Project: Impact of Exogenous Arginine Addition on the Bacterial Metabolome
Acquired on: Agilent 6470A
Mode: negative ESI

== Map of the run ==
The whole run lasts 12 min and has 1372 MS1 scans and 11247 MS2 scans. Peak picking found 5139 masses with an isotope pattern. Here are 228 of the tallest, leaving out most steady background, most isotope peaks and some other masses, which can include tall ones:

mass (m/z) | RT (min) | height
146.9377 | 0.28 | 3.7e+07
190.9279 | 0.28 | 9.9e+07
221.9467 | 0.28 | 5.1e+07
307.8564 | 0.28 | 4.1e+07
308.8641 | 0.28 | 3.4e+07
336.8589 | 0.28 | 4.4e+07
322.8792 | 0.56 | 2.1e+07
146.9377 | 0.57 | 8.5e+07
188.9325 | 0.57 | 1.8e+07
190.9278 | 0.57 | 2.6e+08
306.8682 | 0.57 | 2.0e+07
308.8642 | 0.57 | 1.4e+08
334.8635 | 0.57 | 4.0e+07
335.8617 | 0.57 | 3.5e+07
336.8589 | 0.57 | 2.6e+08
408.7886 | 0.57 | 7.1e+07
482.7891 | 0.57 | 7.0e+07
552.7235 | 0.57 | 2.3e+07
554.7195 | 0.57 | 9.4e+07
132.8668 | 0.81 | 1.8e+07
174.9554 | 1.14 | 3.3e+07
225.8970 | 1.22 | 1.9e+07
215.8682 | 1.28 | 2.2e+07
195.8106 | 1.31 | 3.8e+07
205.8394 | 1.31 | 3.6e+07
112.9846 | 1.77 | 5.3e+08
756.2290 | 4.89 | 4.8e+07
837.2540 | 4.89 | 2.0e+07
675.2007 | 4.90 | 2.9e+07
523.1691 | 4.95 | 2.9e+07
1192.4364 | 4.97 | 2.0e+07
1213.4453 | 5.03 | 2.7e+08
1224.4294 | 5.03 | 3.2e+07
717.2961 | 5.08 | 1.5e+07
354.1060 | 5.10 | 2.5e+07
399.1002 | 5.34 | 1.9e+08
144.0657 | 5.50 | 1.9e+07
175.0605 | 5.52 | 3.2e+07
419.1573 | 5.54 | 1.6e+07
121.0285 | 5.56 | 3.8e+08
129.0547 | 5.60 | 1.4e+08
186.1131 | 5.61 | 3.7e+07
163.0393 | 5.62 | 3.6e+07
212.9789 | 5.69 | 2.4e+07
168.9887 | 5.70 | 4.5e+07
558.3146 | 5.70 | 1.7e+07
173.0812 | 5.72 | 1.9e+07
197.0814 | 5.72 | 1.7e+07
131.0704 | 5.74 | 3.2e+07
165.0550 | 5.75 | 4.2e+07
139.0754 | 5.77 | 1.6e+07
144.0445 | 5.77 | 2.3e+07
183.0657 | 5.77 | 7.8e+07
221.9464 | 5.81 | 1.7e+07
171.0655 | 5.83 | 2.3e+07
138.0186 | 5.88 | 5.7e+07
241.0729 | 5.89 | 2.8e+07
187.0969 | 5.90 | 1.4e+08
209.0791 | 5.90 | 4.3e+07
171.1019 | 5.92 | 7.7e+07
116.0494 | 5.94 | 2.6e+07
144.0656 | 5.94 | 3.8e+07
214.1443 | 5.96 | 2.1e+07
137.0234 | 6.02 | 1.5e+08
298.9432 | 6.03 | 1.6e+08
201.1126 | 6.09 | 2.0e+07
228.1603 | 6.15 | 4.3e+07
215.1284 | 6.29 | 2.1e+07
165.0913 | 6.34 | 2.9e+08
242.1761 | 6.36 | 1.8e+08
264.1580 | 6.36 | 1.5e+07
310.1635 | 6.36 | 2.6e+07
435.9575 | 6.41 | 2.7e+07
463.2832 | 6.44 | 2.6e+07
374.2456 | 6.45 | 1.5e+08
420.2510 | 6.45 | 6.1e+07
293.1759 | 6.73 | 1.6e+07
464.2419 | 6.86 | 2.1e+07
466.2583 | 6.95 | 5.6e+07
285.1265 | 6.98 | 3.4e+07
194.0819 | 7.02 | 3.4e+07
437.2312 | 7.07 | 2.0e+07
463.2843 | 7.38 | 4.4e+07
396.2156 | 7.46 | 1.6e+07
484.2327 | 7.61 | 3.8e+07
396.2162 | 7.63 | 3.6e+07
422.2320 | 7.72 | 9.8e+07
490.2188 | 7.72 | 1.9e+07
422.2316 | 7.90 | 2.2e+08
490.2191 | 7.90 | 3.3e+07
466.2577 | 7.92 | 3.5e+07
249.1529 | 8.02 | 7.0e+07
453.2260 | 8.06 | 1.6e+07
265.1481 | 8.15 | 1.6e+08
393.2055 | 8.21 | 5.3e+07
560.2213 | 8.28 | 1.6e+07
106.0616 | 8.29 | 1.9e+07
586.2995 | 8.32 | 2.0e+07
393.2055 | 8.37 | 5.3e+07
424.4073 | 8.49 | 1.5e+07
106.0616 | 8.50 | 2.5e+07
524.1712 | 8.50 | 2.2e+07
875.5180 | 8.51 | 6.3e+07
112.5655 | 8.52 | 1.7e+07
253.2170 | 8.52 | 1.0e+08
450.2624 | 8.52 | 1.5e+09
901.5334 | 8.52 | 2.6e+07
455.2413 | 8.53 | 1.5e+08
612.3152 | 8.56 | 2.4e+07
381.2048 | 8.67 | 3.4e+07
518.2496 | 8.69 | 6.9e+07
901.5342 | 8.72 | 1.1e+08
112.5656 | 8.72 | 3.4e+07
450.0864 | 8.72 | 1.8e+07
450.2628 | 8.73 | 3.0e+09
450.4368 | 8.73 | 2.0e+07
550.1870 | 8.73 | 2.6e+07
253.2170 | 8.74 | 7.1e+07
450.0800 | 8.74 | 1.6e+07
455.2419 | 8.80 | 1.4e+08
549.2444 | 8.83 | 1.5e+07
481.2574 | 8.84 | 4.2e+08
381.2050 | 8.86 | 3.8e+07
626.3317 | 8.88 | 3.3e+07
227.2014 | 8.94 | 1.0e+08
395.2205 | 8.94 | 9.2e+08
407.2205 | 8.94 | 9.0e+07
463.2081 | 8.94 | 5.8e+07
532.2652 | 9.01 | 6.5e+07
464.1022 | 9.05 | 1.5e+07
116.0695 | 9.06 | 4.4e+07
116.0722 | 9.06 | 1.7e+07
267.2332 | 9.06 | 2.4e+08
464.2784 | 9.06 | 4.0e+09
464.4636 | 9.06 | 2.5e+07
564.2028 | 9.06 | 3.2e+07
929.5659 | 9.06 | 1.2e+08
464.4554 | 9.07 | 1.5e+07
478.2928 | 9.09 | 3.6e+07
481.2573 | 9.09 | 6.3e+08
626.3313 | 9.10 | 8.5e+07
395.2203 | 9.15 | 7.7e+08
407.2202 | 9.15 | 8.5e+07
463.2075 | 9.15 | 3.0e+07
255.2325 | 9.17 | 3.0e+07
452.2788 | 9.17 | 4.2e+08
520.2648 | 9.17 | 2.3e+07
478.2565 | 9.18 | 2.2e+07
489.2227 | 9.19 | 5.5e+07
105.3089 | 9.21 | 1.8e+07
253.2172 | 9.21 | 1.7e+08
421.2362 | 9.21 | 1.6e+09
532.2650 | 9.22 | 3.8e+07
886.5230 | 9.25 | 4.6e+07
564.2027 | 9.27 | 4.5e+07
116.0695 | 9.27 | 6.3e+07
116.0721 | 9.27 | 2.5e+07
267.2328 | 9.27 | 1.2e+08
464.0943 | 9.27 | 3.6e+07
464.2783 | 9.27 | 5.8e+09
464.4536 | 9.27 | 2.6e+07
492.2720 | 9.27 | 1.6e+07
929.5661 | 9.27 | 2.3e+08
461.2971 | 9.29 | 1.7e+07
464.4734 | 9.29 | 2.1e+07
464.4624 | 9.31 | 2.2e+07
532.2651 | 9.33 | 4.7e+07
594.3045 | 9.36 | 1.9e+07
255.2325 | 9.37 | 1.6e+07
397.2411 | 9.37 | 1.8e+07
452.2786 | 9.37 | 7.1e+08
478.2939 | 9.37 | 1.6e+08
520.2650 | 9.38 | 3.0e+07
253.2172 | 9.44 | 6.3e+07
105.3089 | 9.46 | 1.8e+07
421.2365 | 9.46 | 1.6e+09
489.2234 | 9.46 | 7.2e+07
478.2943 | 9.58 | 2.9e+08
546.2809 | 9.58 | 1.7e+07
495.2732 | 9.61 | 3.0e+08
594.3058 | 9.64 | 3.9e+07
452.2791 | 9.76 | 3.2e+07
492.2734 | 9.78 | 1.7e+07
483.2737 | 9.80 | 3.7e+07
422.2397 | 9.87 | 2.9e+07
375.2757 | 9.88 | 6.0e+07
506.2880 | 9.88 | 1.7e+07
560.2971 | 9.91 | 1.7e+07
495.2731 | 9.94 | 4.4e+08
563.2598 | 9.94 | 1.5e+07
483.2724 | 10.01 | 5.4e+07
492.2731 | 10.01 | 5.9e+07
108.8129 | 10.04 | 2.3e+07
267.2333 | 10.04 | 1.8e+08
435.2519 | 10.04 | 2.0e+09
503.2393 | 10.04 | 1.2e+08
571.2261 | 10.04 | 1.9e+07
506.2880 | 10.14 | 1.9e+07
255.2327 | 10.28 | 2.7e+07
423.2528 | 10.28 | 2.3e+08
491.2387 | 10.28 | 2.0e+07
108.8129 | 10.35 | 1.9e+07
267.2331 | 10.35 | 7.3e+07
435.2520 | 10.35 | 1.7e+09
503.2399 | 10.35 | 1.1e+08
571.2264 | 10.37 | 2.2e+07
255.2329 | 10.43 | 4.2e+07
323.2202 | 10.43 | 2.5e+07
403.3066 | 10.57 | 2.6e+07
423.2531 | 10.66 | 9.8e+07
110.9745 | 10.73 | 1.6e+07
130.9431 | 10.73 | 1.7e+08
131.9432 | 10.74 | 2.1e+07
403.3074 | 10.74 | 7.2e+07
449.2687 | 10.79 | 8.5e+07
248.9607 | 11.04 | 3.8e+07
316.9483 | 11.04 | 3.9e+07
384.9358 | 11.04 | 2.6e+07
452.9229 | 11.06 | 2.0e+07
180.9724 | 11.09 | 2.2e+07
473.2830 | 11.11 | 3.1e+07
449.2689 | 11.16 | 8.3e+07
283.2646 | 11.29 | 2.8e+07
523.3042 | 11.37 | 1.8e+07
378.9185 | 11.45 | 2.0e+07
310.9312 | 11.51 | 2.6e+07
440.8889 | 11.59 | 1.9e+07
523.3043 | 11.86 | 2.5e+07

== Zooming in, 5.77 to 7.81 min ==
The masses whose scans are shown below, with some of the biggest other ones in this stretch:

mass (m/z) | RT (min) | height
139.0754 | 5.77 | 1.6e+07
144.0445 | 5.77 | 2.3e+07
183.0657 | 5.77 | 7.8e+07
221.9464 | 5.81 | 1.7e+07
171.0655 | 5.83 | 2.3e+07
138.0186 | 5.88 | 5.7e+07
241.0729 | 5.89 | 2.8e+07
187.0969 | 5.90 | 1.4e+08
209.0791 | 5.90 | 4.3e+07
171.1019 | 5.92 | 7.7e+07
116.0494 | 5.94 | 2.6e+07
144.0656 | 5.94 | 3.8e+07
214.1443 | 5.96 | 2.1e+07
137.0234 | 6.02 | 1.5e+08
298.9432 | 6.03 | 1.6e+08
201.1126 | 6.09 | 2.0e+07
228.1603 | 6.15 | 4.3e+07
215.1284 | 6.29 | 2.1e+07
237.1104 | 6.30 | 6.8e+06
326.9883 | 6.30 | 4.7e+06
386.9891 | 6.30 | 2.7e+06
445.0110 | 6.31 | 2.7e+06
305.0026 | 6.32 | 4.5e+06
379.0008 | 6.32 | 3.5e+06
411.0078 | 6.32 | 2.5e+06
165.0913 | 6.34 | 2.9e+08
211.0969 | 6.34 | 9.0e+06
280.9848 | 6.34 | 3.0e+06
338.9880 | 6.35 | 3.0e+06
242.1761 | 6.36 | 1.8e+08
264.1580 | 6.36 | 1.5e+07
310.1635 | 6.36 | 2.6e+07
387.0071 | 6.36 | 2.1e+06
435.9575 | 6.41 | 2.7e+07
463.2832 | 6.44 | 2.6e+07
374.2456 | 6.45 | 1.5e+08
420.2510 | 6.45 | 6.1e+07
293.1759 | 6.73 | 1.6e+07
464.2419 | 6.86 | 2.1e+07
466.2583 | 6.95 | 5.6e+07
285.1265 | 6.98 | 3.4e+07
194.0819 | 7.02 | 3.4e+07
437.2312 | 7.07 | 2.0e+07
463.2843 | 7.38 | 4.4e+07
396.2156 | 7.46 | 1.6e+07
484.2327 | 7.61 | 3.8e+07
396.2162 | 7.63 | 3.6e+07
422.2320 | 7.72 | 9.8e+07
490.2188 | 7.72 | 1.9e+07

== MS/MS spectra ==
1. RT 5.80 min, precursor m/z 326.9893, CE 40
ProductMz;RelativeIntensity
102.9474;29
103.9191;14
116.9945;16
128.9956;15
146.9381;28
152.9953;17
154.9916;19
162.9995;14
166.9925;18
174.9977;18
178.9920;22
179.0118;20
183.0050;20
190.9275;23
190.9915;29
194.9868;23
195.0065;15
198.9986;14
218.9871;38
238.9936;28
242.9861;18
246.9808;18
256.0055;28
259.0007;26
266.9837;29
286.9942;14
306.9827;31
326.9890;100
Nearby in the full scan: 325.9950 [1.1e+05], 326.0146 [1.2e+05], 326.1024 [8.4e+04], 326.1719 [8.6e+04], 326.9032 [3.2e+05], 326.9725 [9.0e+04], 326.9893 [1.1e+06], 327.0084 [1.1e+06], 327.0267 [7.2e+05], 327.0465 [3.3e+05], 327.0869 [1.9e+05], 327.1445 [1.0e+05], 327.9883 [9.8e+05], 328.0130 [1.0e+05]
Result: Neutral losses: HF to 306.9827. The spectrum may be mixed.

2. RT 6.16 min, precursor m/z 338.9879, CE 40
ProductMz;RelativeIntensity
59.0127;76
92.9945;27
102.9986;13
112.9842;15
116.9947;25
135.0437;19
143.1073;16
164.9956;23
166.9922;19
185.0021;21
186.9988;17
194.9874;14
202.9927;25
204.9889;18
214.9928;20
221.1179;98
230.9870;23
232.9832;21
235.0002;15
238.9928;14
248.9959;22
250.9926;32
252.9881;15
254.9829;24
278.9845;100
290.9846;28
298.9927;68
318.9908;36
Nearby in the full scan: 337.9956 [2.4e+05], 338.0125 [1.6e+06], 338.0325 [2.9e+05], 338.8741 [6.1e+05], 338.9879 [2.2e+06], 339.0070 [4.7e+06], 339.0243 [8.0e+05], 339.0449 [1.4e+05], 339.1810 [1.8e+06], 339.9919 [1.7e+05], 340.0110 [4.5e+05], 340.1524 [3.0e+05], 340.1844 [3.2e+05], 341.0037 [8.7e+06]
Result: Unassigned. The spectrum may be mixed.

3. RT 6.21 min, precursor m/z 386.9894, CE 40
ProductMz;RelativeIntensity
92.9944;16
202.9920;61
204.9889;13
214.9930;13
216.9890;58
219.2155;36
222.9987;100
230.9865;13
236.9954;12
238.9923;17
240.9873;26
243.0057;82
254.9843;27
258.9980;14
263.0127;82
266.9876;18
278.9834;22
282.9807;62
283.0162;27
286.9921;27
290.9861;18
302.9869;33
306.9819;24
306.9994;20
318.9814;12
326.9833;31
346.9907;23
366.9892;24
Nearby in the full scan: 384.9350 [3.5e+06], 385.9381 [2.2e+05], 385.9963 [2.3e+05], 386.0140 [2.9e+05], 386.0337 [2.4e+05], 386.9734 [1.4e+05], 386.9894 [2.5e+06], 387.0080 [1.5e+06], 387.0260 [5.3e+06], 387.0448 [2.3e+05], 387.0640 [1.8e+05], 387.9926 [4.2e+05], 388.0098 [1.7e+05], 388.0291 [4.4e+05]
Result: Tentative formulas, best first: C14H12ClN2O5S2-, score 0.08. The spectrum may be mixed.

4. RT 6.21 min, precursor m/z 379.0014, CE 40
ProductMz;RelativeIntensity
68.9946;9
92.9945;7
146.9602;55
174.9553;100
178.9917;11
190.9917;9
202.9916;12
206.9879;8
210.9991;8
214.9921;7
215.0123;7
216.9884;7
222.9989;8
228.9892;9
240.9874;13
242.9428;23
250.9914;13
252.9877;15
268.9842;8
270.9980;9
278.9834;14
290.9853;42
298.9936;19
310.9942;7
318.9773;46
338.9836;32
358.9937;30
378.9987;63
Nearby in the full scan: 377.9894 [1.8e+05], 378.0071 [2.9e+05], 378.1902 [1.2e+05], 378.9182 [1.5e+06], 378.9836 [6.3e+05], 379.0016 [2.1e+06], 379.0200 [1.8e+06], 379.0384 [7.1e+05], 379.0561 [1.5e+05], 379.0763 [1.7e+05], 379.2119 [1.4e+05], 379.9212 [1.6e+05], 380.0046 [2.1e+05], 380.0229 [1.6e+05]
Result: Neutral losses: HF to 358.9937, C2H4O2 to 318.9773. The spectrum may be mixed.

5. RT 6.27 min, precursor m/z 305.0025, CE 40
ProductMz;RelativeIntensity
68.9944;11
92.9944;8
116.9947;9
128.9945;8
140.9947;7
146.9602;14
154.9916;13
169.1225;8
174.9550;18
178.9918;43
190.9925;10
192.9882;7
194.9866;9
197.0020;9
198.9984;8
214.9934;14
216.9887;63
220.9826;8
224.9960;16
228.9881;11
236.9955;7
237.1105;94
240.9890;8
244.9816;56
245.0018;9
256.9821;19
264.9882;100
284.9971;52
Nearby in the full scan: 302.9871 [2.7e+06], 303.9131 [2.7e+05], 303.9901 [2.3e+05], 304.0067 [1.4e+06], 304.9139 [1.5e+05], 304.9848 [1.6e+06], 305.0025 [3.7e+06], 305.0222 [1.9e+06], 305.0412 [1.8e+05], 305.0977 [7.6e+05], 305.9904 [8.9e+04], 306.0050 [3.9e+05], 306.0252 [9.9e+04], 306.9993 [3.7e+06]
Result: Likely metal adduct ion. Confidence 0.66. The spectrum may be mixed.

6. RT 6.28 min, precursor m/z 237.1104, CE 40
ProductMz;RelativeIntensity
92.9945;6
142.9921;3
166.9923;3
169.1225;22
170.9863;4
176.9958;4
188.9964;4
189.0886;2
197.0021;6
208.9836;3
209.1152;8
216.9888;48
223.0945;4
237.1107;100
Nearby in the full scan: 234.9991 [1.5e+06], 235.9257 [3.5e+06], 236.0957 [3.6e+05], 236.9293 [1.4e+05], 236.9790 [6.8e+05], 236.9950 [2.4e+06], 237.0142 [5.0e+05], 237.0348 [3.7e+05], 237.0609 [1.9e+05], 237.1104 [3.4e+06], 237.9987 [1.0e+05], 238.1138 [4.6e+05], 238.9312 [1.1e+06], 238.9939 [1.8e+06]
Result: The ion is C11H18NaO4-. Another ion of the same compound would help confirm this. The spectrum may be mixed.

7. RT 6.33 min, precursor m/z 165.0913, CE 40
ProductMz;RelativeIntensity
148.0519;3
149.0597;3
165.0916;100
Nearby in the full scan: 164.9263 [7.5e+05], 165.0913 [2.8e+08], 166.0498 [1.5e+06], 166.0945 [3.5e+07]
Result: Tentative composition C10H13O2-. Another ion of the same compound would help confirm this.

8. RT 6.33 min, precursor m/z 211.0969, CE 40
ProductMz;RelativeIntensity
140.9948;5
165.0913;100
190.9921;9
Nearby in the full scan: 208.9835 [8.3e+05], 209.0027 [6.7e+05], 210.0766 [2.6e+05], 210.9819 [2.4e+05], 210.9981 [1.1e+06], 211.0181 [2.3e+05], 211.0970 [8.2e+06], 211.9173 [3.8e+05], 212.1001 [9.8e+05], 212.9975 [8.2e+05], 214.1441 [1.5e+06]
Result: The ion is C11H15O4-. Confidence 0.97.
Peak assignments: m/z 165.0913 C10H13O2- (loss of CH2O2)

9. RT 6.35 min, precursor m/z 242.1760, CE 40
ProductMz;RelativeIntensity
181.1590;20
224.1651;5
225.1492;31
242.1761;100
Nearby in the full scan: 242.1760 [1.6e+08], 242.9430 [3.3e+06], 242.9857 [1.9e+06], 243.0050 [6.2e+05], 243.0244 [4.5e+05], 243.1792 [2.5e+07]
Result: The ion is C13H24NO3-. Confidence 1.00. Likely class: Fatty Acyls.
Peak assignments: m/z 242.1761 C13H24NO3- (precursor); m/z 225.1492 C13H21O3- (loss of NH3); m/z 224.1651 C13H22NO2- (loss of H2O); m/z 181.1590 C12H21O- (loss of CH3NO2)

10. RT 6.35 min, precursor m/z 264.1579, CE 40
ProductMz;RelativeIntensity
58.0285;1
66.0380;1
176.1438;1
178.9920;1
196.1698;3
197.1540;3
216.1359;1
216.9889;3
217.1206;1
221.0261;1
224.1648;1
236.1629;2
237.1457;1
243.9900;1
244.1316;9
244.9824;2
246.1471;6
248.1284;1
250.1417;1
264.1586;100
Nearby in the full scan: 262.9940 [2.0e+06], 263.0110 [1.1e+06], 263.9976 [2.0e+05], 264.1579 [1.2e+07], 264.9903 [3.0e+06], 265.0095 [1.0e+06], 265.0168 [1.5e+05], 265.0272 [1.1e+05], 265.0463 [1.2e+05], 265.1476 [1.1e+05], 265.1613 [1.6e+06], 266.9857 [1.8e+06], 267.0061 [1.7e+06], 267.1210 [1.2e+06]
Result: Neutral losses: H2O to 246.1471, CO to 236.1629.

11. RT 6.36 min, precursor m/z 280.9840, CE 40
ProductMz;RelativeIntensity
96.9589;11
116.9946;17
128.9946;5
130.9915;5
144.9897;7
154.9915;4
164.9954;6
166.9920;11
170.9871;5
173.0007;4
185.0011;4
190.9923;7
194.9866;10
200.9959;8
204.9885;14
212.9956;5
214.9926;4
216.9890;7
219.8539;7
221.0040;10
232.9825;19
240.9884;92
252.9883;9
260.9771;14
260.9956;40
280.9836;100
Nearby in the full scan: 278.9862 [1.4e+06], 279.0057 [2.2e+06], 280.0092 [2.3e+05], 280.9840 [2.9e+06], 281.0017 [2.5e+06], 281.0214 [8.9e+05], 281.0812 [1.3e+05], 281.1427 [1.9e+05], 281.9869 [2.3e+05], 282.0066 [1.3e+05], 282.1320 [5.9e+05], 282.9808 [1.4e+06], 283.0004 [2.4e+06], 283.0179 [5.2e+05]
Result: Unknown. The spectrum may be mixed.

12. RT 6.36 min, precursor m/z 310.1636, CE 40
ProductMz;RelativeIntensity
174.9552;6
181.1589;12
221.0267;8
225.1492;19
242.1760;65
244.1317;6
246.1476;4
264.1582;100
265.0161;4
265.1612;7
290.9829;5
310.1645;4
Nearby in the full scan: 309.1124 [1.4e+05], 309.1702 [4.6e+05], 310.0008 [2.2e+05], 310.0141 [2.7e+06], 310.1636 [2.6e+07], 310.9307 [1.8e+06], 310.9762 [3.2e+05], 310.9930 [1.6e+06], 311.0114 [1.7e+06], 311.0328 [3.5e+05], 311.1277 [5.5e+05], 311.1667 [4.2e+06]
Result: The ion is C14H25NNaO5-. Another ion of the same compound would help confirm this.

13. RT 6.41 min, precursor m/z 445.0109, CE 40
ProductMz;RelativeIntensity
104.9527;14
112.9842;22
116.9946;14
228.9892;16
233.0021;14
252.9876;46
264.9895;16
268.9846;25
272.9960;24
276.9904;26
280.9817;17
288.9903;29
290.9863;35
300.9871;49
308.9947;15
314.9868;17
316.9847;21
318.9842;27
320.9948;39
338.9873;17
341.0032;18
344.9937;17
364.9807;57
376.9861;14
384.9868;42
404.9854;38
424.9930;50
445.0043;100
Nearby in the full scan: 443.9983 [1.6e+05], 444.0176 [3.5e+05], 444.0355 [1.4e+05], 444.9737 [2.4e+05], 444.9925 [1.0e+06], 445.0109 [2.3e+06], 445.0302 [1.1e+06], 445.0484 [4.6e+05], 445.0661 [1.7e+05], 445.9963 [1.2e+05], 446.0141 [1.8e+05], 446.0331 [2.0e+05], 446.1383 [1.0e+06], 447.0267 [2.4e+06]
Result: Likely metal adduct ion. Confidence 0.56. The spectrum may be mixed.

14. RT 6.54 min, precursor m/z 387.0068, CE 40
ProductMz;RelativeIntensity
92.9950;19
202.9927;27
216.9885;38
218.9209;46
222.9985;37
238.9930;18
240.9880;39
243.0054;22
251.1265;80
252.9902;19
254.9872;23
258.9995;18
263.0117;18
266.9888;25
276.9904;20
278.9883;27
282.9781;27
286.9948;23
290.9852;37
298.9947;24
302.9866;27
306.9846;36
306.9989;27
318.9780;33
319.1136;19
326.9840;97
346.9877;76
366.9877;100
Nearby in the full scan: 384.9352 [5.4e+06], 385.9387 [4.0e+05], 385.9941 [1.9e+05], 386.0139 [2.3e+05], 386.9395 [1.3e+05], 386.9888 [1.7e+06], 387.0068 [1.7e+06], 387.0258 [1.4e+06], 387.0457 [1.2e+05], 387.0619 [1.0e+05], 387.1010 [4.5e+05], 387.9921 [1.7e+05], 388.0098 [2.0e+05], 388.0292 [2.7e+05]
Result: Tentative composition C15H7F4N2O4S-. Confidence 0.56. The spectrum may be mixed.
Peak assignments: m/z 346.9877 C13H5F4NO4S-•; m/z 326.9840 C13H3F4N2O2S- (loss of C2H4O2); m/z 298.9947 C13H3F4O4- (loss of C2H4N2S); m/z 92.9950 C3F3-

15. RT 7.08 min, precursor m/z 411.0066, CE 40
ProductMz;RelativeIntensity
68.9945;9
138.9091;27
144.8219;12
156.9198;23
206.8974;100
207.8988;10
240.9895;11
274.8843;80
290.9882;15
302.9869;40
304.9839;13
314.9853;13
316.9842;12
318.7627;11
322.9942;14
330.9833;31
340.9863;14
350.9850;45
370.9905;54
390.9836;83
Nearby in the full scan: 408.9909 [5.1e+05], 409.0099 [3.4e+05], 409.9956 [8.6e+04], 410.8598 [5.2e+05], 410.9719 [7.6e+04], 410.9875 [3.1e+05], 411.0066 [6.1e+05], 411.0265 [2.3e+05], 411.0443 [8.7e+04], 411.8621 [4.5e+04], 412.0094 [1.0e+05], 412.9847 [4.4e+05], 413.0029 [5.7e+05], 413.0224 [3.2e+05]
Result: Likely inorganic or metal-containing ion. Confidence 0.80. The spectrum may be mixed.

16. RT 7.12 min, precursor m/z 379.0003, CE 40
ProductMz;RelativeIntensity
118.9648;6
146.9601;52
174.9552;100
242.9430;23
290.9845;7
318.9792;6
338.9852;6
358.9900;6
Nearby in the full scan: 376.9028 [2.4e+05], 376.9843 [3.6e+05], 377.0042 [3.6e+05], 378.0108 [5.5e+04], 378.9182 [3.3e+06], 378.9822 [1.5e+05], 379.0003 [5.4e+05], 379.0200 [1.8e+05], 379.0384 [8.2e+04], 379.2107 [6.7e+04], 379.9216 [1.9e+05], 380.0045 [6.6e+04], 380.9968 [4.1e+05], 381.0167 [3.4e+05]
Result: Likely inorganic or metal-containing ion. Confidence 0.80. The spectrum may be mixed.

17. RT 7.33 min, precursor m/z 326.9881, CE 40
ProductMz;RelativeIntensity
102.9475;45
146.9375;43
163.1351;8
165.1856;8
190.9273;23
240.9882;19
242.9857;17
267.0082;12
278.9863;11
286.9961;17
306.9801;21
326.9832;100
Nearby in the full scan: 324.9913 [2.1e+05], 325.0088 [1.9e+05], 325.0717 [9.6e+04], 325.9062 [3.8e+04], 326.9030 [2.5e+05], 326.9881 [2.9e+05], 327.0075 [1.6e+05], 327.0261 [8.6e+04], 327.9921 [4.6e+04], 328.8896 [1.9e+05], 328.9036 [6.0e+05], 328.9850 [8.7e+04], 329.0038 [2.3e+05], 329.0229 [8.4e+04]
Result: Likely inorganic or metal-containing ion. Confidence 0.80. The spectrum may be mixed.

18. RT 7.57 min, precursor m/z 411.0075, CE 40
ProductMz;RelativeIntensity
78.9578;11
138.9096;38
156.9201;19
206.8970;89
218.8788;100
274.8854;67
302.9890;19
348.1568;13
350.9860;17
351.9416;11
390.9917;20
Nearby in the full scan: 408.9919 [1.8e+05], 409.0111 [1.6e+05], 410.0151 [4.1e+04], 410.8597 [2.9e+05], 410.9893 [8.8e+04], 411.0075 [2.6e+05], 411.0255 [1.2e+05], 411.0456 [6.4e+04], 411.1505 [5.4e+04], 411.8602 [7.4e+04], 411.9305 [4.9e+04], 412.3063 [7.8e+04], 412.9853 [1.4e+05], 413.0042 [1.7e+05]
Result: Likely inorganic or metal-containing ion. Confidence 0.80. The spectrum may be mixed.

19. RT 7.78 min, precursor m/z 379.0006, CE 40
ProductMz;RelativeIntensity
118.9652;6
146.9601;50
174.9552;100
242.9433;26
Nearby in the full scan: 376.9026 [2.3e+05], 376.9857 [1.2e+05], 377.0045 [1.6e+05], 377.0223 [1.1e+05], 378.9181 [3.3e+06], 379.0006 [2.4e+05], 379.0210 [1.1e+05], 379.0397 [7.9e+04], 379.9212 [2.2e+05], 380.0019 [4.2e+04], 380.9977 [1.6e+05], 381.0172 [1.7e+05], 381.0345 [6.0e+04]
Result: Likely inorganic or metal-containing ion. Confidence 0.80. The spectrum may be mixed.

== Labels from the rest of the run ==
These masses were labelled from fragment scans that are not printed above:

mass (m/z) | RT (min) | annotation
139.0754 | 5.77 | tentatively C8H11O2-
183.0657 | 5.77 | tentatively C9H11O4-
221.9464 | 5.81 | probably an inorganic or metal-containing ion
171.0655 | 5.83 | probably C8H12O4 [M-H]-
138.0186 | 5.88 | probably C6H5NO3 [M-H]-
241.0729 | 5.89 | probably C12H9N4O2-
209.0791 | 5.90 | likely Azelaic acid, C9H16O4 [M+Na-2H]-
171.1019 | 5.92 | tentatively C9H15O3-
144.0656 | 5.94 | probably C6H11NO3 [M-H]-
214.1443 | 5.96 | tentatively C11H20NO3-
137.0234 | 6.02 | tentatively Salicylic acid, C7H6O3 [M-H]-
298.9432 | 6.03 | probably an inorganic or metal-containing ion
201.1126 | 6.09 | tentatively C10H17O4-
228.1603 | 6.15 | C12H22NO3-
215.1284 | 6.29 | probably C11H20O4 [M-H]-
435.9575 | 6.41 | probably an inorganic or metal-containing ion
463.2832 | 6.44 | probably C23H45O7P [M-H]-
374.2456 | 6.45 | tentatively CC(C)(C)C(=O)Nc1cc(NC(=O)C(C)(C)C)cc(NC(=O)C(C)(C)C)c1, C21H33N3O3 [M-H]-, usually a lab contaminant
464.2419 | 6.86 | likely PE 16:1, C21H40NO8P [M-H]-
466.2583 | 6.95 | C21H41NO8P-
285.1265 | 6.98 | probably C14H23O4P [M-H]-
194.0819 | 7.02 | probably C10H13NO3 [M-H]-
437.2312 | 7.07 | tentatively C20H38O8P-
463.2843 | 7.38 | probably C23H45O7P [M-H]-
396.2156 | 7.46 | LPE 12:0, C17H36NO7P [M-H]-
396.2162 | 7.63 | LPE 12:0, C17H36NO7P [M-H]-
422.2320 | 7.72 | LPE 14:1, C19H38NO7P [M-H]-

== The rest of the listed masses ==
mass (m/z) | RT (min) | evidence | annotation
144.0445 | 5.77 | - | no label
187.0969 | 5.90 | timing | probably [M-H]- of the molecule that gives 209.0791 (likely Azelaic acid)
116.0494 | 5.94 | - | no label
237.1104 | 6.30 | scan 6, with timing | probably [M+Na-2H]- of the molecule that gives 215.1284 (C11H20O4)
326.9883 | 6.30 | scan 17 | probably an inorganic or metal-containing ion
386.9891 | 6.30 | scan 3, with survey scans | probably an isotope peak of 384.9926
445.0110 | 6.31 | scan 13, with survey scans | probably an isotope peak of 443.0146
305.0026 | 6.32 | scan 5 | probably a metal adduct ion
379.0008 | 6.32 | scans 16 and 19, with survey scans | probably an isotope peak of 377.0037
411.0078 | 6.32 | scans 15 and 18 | probably an inorganic or metal-containing ion
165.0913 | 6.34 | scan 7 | tentatively C10H13O2-
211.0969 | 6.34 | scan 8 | C11H15O4-
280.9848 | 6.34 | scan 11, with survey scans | probably an isotope peak of 278.9873
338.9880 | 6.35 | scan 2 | no label
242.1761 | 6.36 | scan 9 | C13H24NO3-
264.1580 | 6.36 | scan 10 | no label
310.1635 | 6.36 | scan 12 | probably C14H25NNaO5-
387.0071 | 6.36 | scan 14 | tentatively C15H7F4N2O4S- (the spectrum may be mixed)
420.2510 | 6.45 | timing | probably [M+HCOO]- of the molecule that gives 374.2456 (C21H33N3O3), usually a lab contaminant
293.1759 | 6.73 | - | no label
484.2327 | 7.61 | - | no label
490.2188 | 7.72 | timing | probably [M-H+HCOONa]- of the molecule that gives 422.2320 (LPE 14:1)

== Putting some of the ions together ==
- At 5.90 min, 2 masses probably come from one molecule, likely Azelaic acid (C9H16O4): 209.0791 [M+Na-2H]- and 187.0969 [M-H]-.
- At 6.29 min, 2 masses probably come from one molecule, C11H20O4: 215.1284 [M-H]- and 237.1104 [M+Na-2H]-.
- At 6.45 min, 2 masses probably come from one molecule, tentatively CC(C)(C)C(=O)Nc1cc(NC(=O)C(C)(C)C)cc(NC(=O)C(C)(C)C)c1 (C21H33N3O3), usually a lab contaminant: 374.2456 [M-H]- and 420.2510 [M+HCOO]-.
- At 7.72 min, 2 masses probably come from one molecule, LPE 14:1 (C19H38NO7P): 422.2320 [M-H]- and 490.2188 [M-H+HCOONa]-.